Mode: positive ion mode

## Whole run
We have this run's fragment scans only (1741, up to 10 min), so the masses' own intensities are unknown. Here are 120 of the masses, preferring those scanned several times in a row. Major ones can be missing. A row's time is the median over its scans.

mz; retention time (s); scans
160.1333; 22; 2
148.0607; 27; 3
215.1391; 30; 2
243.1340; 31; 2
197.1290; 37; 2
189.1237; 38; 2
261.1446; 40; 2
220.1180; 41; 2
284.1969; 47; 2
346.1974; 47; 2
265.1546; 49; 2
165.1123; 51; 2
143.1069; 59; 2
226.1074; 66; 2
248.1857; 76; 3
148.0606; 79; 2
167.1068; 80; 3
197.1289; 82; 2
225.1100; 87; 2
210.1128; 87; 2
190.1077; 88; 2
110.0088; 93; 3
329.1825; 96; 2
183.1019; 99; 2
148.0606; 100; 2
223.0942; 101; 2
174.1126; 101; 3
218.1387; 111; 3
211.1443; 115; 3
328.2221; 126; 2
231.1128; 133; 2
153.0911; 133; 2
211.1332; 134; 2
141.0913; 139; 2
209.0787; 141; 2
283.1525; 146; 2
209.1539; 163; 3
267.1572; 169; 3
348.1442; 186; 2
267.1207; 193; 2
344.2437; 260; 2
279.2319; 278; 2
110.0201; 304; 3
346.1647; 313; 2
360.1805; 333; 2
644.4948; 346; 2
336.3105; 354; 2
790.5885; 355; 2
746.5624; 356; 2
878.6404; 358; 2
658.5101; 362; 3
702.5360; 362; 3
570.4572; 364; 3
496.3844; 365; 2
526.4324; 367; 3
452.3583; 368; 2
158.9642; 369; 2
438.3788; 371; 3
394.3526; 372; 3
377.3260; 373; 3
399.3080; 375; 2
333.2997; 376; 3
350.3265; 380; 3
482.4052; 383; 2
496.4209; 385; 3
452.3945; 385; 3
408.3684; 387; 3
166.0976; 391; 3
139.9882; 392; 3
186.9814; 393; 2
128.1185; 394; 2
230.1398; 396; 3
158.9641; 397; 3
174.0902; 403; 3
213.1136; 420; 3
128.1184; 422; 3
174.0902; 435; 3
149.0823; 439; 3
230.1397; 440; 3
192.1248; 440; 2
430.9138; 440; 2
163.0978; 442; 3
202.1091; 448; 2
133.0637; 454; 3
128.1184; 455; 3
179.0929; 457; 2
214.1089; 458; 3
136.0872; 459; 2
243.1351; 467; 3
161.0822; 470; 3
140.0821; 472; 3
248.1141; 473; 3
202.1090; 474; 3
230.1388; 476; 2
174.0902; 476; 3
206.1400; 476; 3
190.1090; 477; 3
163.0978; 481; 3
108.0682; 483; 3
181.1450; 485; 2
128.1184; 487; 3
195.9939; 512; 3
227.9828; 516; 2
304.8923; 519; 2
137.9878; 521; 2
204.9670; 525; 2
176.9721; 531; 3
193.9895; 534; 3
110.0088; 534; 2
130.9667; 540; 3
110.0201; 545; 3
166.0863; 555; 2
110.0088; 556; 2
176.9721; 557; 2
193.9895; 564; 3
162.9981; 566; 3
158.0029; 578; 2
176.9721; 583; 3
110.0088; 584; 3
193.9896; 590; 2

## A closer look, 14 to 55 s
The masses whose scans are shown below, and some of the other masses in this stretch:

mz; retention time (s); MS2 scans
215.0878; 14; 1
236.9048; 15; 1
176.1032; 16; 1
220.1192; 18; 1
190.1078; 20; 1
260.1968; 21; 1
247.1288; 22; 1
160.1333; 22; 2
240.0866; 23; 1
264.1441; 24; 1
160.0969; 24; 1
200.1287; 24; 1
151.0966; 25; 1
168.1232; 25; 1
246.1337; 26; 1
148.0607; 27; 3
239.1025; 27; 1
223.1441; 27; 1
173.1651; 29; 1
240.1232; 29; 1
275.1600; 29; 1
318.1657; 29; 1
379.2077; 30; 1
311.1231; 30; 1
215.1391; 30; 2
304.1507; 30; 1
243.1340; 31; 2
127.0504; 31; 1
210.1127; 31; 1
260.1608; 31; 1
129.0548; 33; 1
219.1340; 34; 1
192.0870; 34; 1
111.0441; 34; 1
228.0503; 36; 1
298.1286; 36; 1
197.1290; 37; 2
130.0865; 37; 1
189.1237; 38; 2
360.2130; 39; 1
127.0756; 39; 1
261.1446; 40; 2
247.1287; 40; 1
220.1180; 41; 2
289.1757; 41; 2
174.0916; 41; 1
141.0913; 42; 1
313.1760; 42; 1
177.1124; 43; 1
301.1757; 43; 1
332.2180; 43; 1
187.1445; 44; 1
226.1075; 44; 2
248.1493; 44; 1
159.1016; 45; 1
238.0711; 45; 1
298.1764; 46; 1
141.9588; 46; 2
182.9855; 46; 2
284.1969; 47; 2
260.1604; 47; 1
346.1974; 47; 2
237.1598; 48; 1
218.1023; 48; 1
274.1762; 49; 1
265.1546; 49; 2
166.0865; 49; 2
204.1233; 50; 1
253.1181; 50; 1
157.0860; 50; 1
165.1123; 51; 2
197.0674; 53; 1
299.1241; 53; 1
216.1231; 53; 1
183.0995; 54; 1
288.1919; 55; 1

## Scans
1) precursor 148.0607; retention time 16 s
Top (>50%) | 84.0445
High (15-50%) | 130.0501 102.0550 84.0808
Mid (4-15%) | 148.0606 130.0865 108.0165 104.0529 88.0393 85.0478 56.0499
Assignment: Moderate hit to glutamic acid, NC(CCC(=O)O)C(=O)O; C5H9NO4 as [M+H]+. The formula is firmer than the structure.
Fragment ions:
- 56.0499 = C3H6N+ (C2H4O4 lost)
- 84.0445 = C4H6NO+ (CH2O2 + H2O lost)
- 102.0550 = C4H8NO2+ (CH2O2 lost)
- 130.0501 = C5H8NO3+ (H2O lost)
- 148.0606 = precursor

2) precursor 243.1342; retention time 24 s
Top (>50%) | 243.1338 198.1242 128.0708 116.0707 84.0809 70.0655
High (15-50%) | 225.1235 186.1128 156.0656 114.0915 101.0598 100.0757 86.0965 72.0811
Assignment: Ion C11H19N2O4+, likely [M+H]+ of C11H18N2O4; structure open.
Fragment ions:
- 70.0655 = C4H8N+
- 72.0811 = C4H10N+
- 84.0809 = C5H10N+
- 86.0965 = C5H12N+
- 100.0757 = C5H10NO+
- 101.0598 = C5H9O2+
- 114.0915 = C6H12NO+
- 116.0707 = C5H10NO2+
- 128.0708 = C6H10NO2+
- 156.0656 = C7H10NO3+ (C4H9NO lost)
- 186.1128 = C9H16NO3+ (C2H3NO lost)
- 225.1235 = C11H17N2O3+ (H2O lost)
- 243.1338 = precursor
Structure candidates for C11H18N2O4 [M+H]+, most likely first:
- 13% NCCCCC(=O)C(=O)N1CCCC1C(=O)O (in silico)
- 4% CC(CCC(N)=O)C(=O)N1CCCC1C(=O)O
- 83% not listed

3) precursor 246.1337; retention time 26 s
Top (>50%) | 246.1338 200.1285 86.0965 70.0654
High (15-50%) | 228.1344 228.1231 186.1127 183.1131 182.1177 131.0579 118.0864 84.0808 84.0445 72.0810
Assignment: Composition C11H20NO5+; not identified further.
Fragment ions:
- 70.0654 = C4H8N+
- 72.0810 = C4H10N+
- 84.0445 = C4H6NO+
- 84.0808 = C5H10N+
- 86.0965 = C5H12N+
- 118.0864 = C5H12NO2+
- 182.1177 = C10H16NO2+ (CH2O2 + H2O lost)
- 186.1127 = C9H16NO3+ (C2H4O2 lost)
- 200.1285 = C10H18NO3+ (CH2O2 lost)
- 228.1231 = C11H18NO4+ (H2O lost)
- 246.1338 = precursor

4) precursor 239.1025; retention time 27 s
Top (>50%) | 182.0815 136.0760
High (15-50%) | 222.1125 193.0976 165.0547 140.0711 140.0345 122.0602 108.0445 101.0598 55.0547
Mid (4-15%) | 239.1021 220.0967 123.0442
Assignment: Tentative: Gly-Tyr (C11H14N2O4, [M+H]+), NCC(=O)NC(Cc1ccc(O)cc1)C(=O)O, or a close isomer.
Fragment ions:
- 123.0442 = C7H7O2+
- 136.0760 = C8H10NO+
- 140.0345 = C6H6NO3+ (C5H9NO lost)
- 140.0711 = C7H10NO2+ (C4H5NO2 lost)
- 165.0547 = C9H9O3+ (C2H6N2O lost)
- 182.0815 = C9H12NO3+ (C2H3NO lost)
- 193.0976 = C10H13N2O2+ (CH2O2 lost)
- 239.1021 = precursor

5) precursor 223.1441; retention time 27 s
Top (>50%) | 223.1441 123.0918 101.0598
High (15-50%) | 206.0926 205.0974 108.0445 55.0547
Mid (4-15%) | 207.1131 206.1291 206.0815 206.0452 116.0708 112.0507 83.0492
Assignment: Composition C12H19N2O2+; not identified further.
Fragment ions:
- 55.0547 = C4H7+
- 83.0492 = C5H7O+
- 101.0598 = C5H9O2+
- 108.0445 = C6H6NO+
- 116.0708 = C5H10NO2+
- 123.0918 = C7H11N2+
- 207.1131 = C11H15N2O2+ (CH4 lost)
- 223.1441 = precursor

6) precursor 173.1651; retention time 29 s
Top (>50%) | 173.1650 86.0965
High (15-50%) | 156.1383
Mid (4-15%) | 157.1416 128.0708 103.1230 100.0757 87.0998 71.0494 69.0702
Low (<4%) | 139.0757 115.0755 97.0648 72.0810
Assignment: Ion C9H21N2O+, likely [M+H]+ of C9H20N2O; structure open.
Fragment ions:
- 69.0702 = C5H9+
- 71.0494 = C4H7O+
- 86.0965 = C5H12N+ (C4H9NO lost)
- 100.0757 = C5H10NO+ (C4H11N lost)
- 103.1230 = C5H15N2+ (C4H6O lost)
- 156.1383 = C9H18NO+ (NH3 lost)
- 173.1650 = precursor
Structure candidates for C9H20N2O [M+H]+, most likely first:
- 11% N-(5-aminopentyl)butanamide, CCCC(=O)NCCCCCN (in silico)
- 5% N-(5-aminopentyl)-2-methylpropanamide, CC(C)C(=O)NCCCCCN
- 84% not listed

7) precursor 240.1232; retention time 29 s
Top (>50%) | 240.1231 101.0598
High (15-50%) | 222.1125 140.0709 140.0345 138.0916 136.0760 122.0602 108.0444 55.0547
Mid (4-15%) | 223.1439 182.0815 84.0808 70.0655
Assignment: Composition C12H18NO4+; not identified further.
Fragment ions:
- 55.0547 = C4H7+
- 70.0655 = C4H8N+
- 84.0808 = C5H10N+
- 101.0598 = C5H9O2+
- 108.0444 = C6H6NO+
- 122.0602 = C7H8NO+
- 136.0760 = C8H10NO+
- 138.0916 = C8H12NO+
- 140.0345 = C6H6NO3+
- 140.0709 = C7H10NO2+
- 182.0815 = C9H12NO3+ (C3H6O lost)
- 222.1125 = C12H16NO3+ (H2O lost)
- 240.1231 = precursor

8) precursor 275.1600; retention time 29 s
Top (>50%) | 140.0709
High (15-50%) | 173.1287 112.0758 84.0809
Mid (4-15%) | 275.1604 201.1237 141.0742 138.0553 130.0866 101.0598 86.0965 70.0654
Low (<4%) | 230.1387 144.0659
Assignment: Ion C12H23N2O5+, likely [M+H]+ of C12H22N2O5; structure open.
Fragment ions:
- 70.0654 = C4H8N+
- 84.0809 = C5H10N+
- 86.0965 = C5H12N+
- 101.0598 = C5H9O2+
- 112.0758 = C6H10NO+
- 130.0866 = C6H12NO2+
- 138.0553 = C7H8NO2+
- 140.0709 = C7H10NO2+
- 173.1287 = C8H17N2O2+
- 201.1237 = C9H17N2O3+ (C3H6O2 lost)
- 275.1604 = precursor

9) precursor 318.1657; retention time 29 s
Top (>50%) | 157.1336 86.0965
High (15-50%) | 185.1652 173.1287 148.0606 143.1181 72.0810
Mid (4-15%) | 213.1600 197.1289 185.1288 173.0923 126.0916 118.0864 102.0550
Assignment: Ion C13H24N3O6+, likely [M+H]+ of C13H23N3O6; structure open.
Fragment ions:
- 72.0810 = C4H10N+
- 86.0965 = C5H12N+
- 102.0550 = C4H8NO2+
- 118.0864 = C5H12NO2+
- 126.0916 = C7H12NO+
- 143.1181 = C7H15N2O+
- 148.0606 = C5H10NO4+
- 157.1336 = C8H17N2O+
- 173.0923 = C7H13N2O3+
- 173.1287 = C8H17N2O2+
- 185.1288 = C9H17N2O2+
- 185.1652 = C10H21N2O+
- 197.1289 = C10H17N2O2+
- 213.1600 = C11H21N2O2+

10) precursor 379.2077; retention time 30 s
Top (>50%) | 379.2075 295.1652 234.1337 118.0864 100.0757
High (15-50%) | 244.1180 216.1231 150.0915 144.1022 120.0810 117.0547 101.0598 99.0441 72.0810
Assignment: Ion C16H31N2O8+, likely [M+H]+ of C16H30N2O8; structure open.
Fragment ions:
- 72.0810 = C4H10N+
- 99.0441 = C5H7O2+
- 100.0757 = C5H10NO+
- 101.0598 = C5H9O2+
- 117.0547 = C5H9O3+
- 118.0864 = C5H12NO2+
- 120.0810 = C8H10N+
- 144.1022 = C7H14NO2+
- 150.0915 = C9H12NO+
- 216.1231 = C10H18NO4+
- 234.1337 = C10H20NO5+
- 244.1180 = C11H18NO5+
- 295.1652 = C15H23N2O4+
- 379.2075 = precursor
Structure candidates for C16H30N2O8 [M+H]+, most likely first:
- 14% CC(C)C(NC(=O)C(NCC(=O)C(O)C(O)C(O)CO)C(C)C)C(=O)O (in silico)
- 86% not listed

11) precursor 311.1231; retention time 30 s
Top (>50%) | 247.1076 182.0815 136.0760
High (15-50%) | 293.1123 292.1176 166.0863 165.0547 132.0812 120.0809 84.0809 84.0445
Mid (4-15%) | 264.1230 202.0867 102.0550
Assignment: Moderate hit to alpha-Glutamyl-Tyrosine, NC(CCC(=O)O)C(=O)NC(Cc1ccc(O)cc1)C(=O)O; C14H18N2O6 as [M+H]+. The formula is firmer than the structure.
Fragment ions:
- 84.0445 = C4H6NO+
- 84.0809 = C5H10N+
- 102.0550 = C4H8NO2+
- 120.0809 = C8H10N+
- 136.0760 = C8H10NO+
- 165.0547 = C9H9O3+
- 166.0863 = C9H12NO2+
- 182.0815 = C9H12NO3+
- 202.0867 = C12H12NO2+
- 247.1076 = C13H15N2O3+ (CH2O2 + H2O lost)
- 293.1123 = C14H17N2O5+ (H2O lost)

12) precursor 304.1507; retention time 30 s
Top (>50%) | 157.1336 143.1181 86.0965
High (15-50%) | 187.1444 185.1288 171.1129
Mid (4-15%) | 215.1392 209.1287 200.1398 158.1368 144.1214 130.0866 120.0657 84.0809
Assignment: Ion C12H22N3O6+, likely [M+H]+ of C12H21N3O6; structure open.
Fragment ions:
- 84.0809 = C5H10N+
- 86.0965 = C5H12N+
- 120.0657 = C4H10NO3+
- 130.0866 = C6H12NO2+
- 143.1181 = C7H15N2O+
- 157.1336 = C8H17N2O+
- 171.1129 = C8H15N2O2+
- 185.1288 = C9H17N2O2+
- 187.1444 = C9H19N2O2+
- 200.1398 = C9H18N3O2+
- 209.1287 = C11H17N2O2+ (CH5NO4 lost)
- 215.1392 = C10H19N2O3+ (C2H3NO3 lost)
Structure candidates for C12H21N3O6 [M+H]+, most likely first:
- 10% Gly-Ile-Asp, CCC(C)C(NC(=O)CN)C(=O)NC(CC(=O)O)C(=O)O
- 6% Gly-Leu-Asp, CC(C)CC(NC(=O)CN)C(=O)NC(CC(=O)O)C(=O)O
- 84% not listed

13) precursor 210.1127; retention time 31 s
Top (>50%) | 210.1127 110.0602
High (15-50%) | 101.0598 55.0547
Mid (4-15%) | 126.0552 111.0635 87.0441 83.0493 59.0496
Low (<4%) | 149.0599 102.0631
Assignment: Composition C11H16NO3+; not identified further.
Fragment ions:
- 55.0547 = C4H7+
- 59.0496 = C3H7O+
- 83.0493 = C5H7O+
- 87.0441 = C4H7O2+
- 101.0598 = C5H9O2+
- 110.0602 = C6H8NO+
- 126.0552 = C6H8NO2+ (C5H8O lost)
- 149.0599 = C9H9O2+ (C2H7NO lost)
- 210.1127 = precursor

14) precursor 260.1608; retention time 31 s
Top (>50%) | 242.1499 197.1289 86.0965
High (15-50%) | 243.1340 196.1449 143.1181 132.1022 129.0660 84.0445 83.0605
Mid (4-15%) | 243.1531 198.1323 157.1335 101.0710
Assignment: Appears at about the same time as scan 2, and together they fit one molecule, C11H18N2O4, as [M+H]+ there and [M+NH4]+ here. That would make the ion C11H22N3O4+.
Fragment ions:
- 83.0605 = C4H7N2+
- 84.0445 = C4H6NO+
- 86.0965 = C5H12N+
- 101.0710 = C4H9N2O+
- 129.0660 = C5H9N2O2+
- 132.1022 = C6H14NO2+
- 143.1181 = C7H15N2O+
- 157.1335 = C8H17N2O+
- 196.1449 = C10H18N3O+ (CH2O2 + H2O lost)
- 197.1289 = C10H17N2O2+ (CH5NO2 lost)
- 242.1499 = C11H20N3O3+ (H2O lost)
- 243.1340 = C11H19N2O4+ (NH3 lost)
Structure candidates for C11H21N3O4 [M+H]+, most likely first:
- 10% Gln-Ile, CCC(C)C(NC(=O)C(N)CCC(N)=O)C(=O)O
- 6% Gln-Leu, CC(C)CC(NC(=O)C(N)CCC(N)=O)C(=O)O
- 84% not listed

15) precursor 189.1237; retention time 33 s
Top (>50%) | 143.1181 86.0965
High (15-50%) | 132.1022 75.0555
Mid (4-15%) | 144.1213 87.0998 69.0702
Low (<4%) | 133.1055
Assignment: Ion C8H17N2O3+, likely [M+H]+ of C8H16N2O3; structure open.
Fragment ions:
- 69.0702 = C5H9+
- 75.0555 = C2H7N2O+
- 86.0965 = C5H12N+
- 132.1022 = C6H14NO2+ (C2H3NO lost)
- 143.1181 = C7H15N2O+ (CH2O2 lost)
Structure candidates for C8H16N2O3 [M+H]+, most likely first:
- 15% Gly-Ile, CCC(C)C(NC(=O)CN)C(=O)O
- 12% Gly-Leu, CC(C)CC(NC(=O)CN)C(=O)O
- 73% not listed

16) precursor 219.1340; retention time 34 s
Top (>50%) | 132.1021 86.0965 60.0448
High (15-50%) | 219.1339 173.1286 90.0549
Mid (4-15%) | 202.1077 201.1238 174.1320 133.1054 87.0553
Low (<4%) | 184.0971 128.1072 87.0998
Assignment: Level 2: Serylleucine | C9H18N2O4 | [M+H]+ | CC(C)CC(NC(=O)C(N)CO)C(=O)O Isomers are not excluded.
Fragment ions:
- 60.0448 = C2H6NO+
- 86.0965 = C5H12N+
- 87.0553 = C3H7N2O+
- 90.0549 = C3H8NO2+
- 128.1072 = C7H14NO+ (C2H5NO3 lost)
- 132.1021 = C6H14NO2+ (C3H5NO2 lost)
- 173.1286 = C8H17N2O2+ (CH2O2 lost)
- 184.0971 = C9H14NO3+ (H2O + NH3 lost)
- 201.1238 = C9H17N2O3+ (H2O lost)
- 202.1077 = C9H16NO4+ (NH3 lost)
- 219.1339 = precursor

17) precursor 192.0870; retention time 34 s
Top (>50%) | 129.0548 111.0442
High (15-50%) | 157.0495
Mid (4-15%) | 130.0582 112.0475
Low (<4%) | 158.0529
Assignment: Ion C7H14NO5+, likely [M+NH4]+ of C7H10O5; structure open.
Fragment ions:
- 111.0442 = C6H7O2+
- 129.0548 = C6H9O3+ (CH5NO2 lost)
- 157.0495 = C7H9O4+ (H2O + NH3 lost)
Structure candidates for C7H10O5 [M+NH4]+, most likely first:
- 34% 4-oxoheptanedioic acid, O=C(O)CCC(=O)CCC(=O)O
- 5% 2-Oxoheptanedioic acid, O=C(O)CCCCC(=O)C(=O)O
- 61% not listed

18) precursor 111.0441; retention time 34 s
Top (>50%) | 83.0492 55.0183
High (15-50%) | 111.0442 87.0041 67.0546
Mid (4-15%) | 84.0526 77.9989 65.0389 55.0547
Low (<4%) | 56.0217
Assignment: Composition C6H7O2+; not identified further.
Fragment ions:
- 55.0183 = C3H3O+ (C3H4O lost)
- 55.0547 = C4H7+ (C2O2 lost)
- 65.0389 = C5H5+ (CH2O2 lost)
- 67.0546 = C5H7+ (CO2 lost)
- 83.0492 = C5H7O+ (CO lost)
- 111.0442 = precursor

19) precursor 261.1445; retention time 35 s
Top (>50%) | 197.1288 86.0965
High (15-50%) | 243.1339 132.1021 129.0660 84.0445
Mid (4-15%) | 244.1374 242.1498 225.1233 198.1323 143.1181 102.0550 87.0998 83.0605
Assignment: Ion C11H21N2O5+, likely [M+H]+ of C11H20N2O5; structure open.
Fragment ions:
- 83.0605 = C4H7N2+
- 84.0445 = C4H6NO+
- 86.0965 = C5H12N+
- 102.0550 = C4H8NO2+
- 129.0660 = C5H9N2O2+
- 132.1021 = C6H14NO2+
- 143.1181 = C7H15N2O+
- 197.1288 = C10H17N2O2+ (CH2O2 + H2O lost)
- 225.1233 = C11H17N2O3+ (2 H2O lost)
- 243.1339 = C11H19N2O4+ (H2O lost)
Structure candidates for C11H20N2O5 [M+H]+, most likely first:
- 43% glutamylisoleucine, CCC(C)C(NC(=O)C(N)CCC(=O)O)C(=O)O
- 3% Glu-Leu, CC(C)CC(NC(=O)C(N)CCC(=O)O)C(=O)O
- 3% gamma-Glu-Ile, CCC(C)C(NC(=O)CCC(N)C(=O)O)C(=O)O
- 51% not listed

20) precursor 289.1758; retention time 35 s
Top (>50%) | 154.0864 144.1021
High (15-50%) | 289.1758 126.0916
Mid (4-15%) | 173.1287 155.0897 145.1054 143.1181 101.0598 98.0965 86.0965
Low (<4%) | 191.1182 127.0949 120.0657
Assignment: Ion C13H25N2O5+, likely [M+H]+ of C13H24N2O5; structure open.
Fragment ions:
- 86.0965 = C5H12N+
- 98.0965 = C6H12N+
- 101.0598 = C5H9O2+
- 126.0916 = C7H12NO+
- 143.1181 = C7H15N2O+
- 144.1021 = C7H14NO2+
- 154.0864 = C8H12NO2+
- 173.1287 = C8H17N2O2+
- 289.1758 = precursor

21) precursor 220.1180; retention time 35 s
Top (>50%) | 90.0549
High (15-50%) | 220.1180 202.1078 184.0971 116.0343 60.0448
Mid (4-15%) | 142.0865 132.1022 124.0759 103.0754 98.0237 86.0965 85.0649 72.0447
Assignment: Neutral formula C9H17NO5 ([M+H]+); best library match pantothenic acid, SMILES CC(C)(CO)C(O)C(=O)NCCC(=O)O.
Fragment ions:
- 72.0447 = C3H6NO+
- 85.0649 = C5H9O+
- 86.0965 = C5H12N+
- 90.0549 = C3H8NO2+
- 98.0237 = C4H4NO2+
- 103.0754 = C5H11O2+
- 116.0343 = C4H6NO3+
- 124.0759 = C7H10NO+
- 142.0865 = C7H12NO2+ (C2H6O3 lost)
- 184.0971 = C9H14NO3+ (2 H2O lost)
- 202.1078 = C9H16NO4+ (H2O lost)
- 220.1180 = precursor

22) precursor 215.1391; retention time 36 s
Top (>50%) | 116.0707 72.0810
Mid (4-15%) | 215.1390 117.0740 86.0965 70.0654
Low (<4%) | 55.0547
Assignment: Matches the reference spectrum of Valylproline. Formula C10H18N2O3, ion [M+H]+, structure CC(C)C(N)C(=O)N1CCCC1C(=O)O.
Fragment ions:
- 55.0547 = C4H7+
- 70.0654 = C4H8N+ pyrrolinium (proline/pyrrolidine immonium)
- 72.0810 = C4H10N+ valine immonium
- 86.0965 = C5H12N+
- 116.0707 = C5H10NO2+ (C5H9NO lost)
- 215.1390 = precursor

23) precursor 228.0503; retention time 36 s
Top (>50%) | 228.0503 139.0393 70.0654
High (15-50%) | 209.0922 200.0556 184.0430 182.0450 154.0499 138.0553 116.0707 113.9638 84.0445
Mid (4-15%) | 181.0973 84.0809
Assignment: Ion C9H10NO6+, likely [M+H]+ of C9H9NO6; structure open.
Fragment ions:
- 84.0445 = C4H6NO+
- 138.0553 = C7H8NO2+ (C2H2O4 lost)
- 139.0393 = C7H7O3+ (C2H3NO3 lost)
- 154.0499 = C7H8NO3+ (C2H2O3 lost)
- 182.0450 = C8H8NO4+ (CH2O2 lost)
- 200.0556 = C8H10NO5+ (CO lost)
- 228.0503 = precursor

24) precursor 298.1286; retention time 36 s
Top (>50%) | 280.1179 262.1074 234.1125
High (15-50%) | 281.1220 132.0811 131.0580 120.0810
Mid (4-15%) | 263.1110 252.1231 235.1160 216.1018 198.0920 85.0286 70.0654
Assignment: Ion C14H20NO6+, likely [M+H]+ of C14H19NO6; structure open.
Fragment ions:
- 70.0654 = C4H8N+
- 85.0286 = C4H5O2+
- 120.0810 = C8H10N+
- 132.0811 = C9H10N+
- 198.0920 = C13H12NO+
- 216.1018 = C13H14NO2+
- 234.1125 = C13H16NO3+ (CH2O2 + H2O lost)
- 252.1231 = C13H18NO4+ (CH2O2 lost)
- 262.1074 = C14H16NO4+ (2 H2O lost)
- 280.1179 = C14H18NO5+ (H2O lost)
Structure candidates for C14H19NO6 [M+H]+, most likely first:
- 24% O=C(O)C(Cc1ccccc1)NCC1(O)OCC(O)C1O
- 19% O=C(O)C(Cc1ccccc1)NCC(=O)C(O)C(O)CO
- 57% not listed

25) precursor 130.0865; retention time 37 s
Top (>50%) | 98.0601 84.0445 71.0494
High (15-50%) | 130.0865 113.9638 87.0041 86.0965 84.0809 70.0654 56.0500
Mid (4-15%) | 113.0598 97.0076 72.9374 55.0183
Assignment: Ion C6H12NO2+, likely [M+H]+ of C6H11NO2; structure open.
Fragment ions:
- 55.0183 = C3H3O+ (C3H9NO lost)
- 56.0500 = C3H6N+ (C3H6O2 lost)
- 70.0654 = C4H8N+ (C2H4O2 lost)
- 71.0494 = C4H7O+ (C2H5NO lost)
- 84.0445 = C4H6NO+ (C2H6O lost)
- 84.0809 = C5H10N+ (CH2O2 lost)
- 86.0965 = C5H12N+ (CO2 lost)
- 98.0601 = C5H8NO+ (CH4O lost)
- 113.0598 = C6H9O2+ (NH3 lost)
- 130.0865 = precursor

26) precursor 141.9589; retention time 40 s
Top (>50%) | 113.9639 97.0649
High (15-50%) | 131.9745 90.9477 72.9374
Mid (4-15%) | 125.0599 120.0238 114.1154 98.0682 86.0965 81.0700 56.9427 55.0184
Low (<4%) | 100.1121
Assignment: Reads as iron adduct ion (FeC3H4NO2+).

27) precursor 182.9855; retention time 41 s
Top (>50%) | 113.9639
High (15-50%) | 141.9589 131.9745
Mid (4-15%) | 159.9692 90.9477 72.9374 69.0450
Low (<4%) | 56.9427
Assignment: Likely inorganic or metal-containing ion.

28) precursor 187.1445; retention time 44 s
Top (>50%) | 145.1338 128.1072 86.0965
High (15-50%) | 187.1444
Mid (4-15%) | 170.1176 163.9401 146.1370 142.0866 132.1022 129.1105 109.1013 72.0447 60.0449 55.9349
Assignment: Composition C9H19N2O2+; not identified further. May be an in-source fragment.
Fragment ions:
- 60.0449 = C2H6NO+
- 72.0447 = C3H6NO+
- 86.0965 = C5H12N+
- 109.1013 = C8H13+ (CH6N2O2 lost)
- 128.1072 = C7H14NO+ (C2H5NO lost)
- 132.1022 = C6H14NO2+ (C3H5N lost)
- 142.0866 = C7H12NO2+ (C2H7N lost)
- 145.1338 = C7H17N2O+ (C2H2O lost)
- 170.1176 = C9H16NO2+ (NH3 lost)
- 187.1444 = precursor

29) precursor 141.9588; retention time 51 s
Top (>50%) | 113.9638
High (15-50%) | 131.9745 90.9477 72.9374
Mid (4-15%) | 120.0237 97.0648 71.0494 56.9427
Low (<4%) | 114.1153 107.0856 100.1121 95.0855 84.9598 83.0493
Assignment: Likely inorganic or metal-containing ion.

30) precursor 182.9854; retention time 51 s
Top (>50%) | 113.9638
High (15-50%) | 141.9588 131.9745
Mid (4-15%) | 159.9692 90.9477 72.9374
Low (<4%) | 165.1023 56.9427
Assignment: Likely inorganic or metal-containing ion.

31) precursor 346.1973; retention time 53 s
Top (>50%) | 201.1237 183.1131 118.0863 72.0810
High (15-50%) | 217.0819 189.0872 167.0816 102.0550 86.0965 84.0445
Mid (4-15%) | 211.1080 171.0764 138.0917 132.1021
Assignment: [M+H]+ of C15H27N3O6; a weak lead is Glu-Val-Val, CC(C)C(NC(=O)C(NC(=O)C(N)CCC(=O)O)C(C)C)C(=O)O or something close to it. Likely class: Polypeptides.
Fragment ions:
- 72.0810 = C4H10N+
- 84.0445 = C4H6NO+
- 86.0965 = C5H12N+
- 102.0550 = C4H8NO2+
- 118.0863 = C5H12NO2+
- 132.1021 = C6H14NO2+
- 138.0917 = C8H12NO+
- 167.0816 = C8H11N2O2+
- 171.0764 = C7H11N2O3+
- 183.1131 = C9H15N2O2+
- 189.0872 = C7H13N2O4+
- 201.1237 = C9H17N2O3+
- 211.1080 = C10H15N2O3+
- 217.0819 = C8H13N2O5+

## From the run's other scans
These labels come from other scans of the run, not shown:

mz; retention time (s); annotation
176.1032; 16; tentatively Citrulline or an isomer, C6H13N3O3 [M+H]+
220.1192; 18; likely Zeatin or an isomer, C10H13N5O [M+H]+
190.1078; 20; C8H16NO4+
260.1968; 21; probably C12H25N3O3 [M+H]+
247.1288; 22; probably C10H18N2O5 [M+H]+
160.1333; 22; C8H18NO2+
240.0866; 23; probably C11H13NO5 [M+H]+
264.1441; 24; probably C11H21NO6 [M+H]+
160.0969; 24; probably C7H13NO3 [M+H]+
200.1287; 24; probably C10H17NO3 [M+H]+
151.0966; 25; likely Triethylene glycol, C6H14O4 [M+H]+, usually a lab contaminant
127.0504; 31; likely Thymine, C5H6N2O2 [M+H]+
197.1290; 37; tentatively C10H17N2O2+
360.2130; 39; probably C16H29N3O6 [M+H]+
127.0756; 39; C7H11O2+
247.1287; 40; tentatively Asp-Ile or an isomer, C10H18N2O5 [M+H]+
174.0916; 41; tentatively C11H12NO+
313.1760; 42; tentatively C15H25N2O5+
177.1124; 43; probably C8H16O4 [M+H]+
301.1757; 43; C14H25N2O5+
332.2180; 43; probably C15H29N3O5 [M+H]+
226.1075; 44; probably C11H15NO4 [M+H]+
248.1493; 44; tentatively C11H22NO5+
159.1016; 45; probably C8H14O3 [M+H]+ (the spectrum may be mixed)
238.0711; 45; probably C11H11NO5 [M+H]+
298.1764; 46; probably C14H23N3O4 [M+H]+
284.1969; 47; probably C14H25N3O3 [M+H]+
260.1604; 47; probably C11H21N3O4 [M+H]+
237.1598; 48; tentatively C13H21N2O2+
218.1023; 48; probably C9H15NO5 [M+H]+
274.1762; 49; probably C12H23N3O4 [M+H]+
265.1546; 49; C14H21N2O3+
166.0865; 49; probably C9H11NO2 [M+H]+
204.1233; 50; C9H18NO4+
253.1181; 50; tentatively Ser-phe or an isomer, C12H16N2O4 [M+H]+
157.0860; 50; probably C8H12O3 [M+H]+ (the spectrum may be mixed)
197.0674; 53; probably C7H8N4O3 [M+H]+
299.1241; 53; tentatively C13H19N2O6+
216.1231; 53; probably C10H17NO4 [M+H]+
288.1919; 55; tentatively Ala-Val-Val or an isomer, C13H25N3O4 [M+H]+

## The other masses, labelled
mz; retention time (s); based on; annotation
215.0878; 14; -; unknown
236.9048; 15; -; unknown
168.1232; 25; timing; probably [M+NH4]+ of the molecule that gives 151.0966 (likely Triethylene glycol), usually a lab contaminant
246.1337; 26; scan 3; C11H20NO5+
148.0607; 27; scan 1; tentatively glutamic acid or an isomer, C5H9NO4 [M+H]+
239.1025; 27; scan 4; tentatively Gly-Tyr or an isomer, C11H14N2O4 [M+H]+
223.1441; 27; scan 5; C12H19N2O2+
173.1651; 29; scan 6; probably C9H20N2O [M+H]+
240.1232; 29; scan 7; C12H18NO4+
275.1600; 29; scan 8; probably C12H22N2O5 [M+H]+
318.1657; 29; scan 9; probably C13H23N3O6 [M+H]+
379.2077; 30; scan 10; probably C16H30N2O8 [M+H]+
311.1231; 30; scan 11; tentatively alpha-Glutamyl-Tyrosine or an isomer, C14H18N2O6 [M+H]+
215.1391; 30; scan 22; putatively Valylproline, C10H18N2O3 [M+H]+
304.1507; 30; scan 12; probably C12H21N3O6 [M+H]+
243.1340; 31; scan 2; probably C11H18N2O4 [M+H]+
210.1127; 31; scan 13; C11H16NO3+
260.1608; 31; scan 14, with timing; probably [M+NH4]+ of the molecule that gives 243.1340 (C11H18N2O4)
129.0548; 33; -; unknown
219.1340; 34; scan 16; putatively Serylleucine or an isomer, C9H18N2O4 [M+H]+
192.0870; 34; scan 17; probably C7H10O5 [M+NH4]+
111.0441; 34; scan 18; C6H7O2+
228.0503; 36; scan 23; probably C9H9NO6 [M+H]+
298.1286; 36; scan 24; probably C14H19NO6 [M+H]+
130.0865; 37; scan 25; probably C6H11NO2 [M+H]+
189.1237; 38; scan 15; probably C8H16N2O3 [M+H]+
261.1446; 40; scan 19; probably C11H20N2O5 [M+H]+
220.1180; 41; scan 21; putatively pantothenic acid, C9H17NO5 [M+H]+
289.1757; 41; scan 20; probably C13H24N2O5 [M+H]+
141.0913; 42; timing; probably [M+H-2H2O]+ of the molecule that gives 177.1124 (C8H16O4)
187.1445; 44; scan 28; C9H19N2O2+
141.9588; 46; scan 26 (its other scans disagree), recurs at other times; probably an iron adduct ion (perhaps background, or a peak's tail)
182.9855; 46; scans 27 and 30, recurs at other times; probably an inorganic or metal-containing ion (perhaps background, or a peak's tail)
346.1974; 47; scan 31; tentatively Glu-Val-Val or an isomer, C15H27N3O6 [M+H]+
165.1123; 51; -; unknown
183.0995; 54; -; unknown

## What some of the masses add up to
- At 25 s, 2 masses probably come from one molecule, likely Triethylene glycol (C6H14O4), usually a lab contaminant: 151.0966 [M+H]+ and 168.1232 [M+NH4]+.
- At 31 s, 2 masses probably come from one molecule, C11H18N2O4: 243.1340 [M+H]+ and 260.1608 [M+NH4]+.
- At 43 s, 2 masses probably come from one molecule, C8H16O4: 177.1124 [M+H]+ and 141.0913 [M+H-2H2O]+.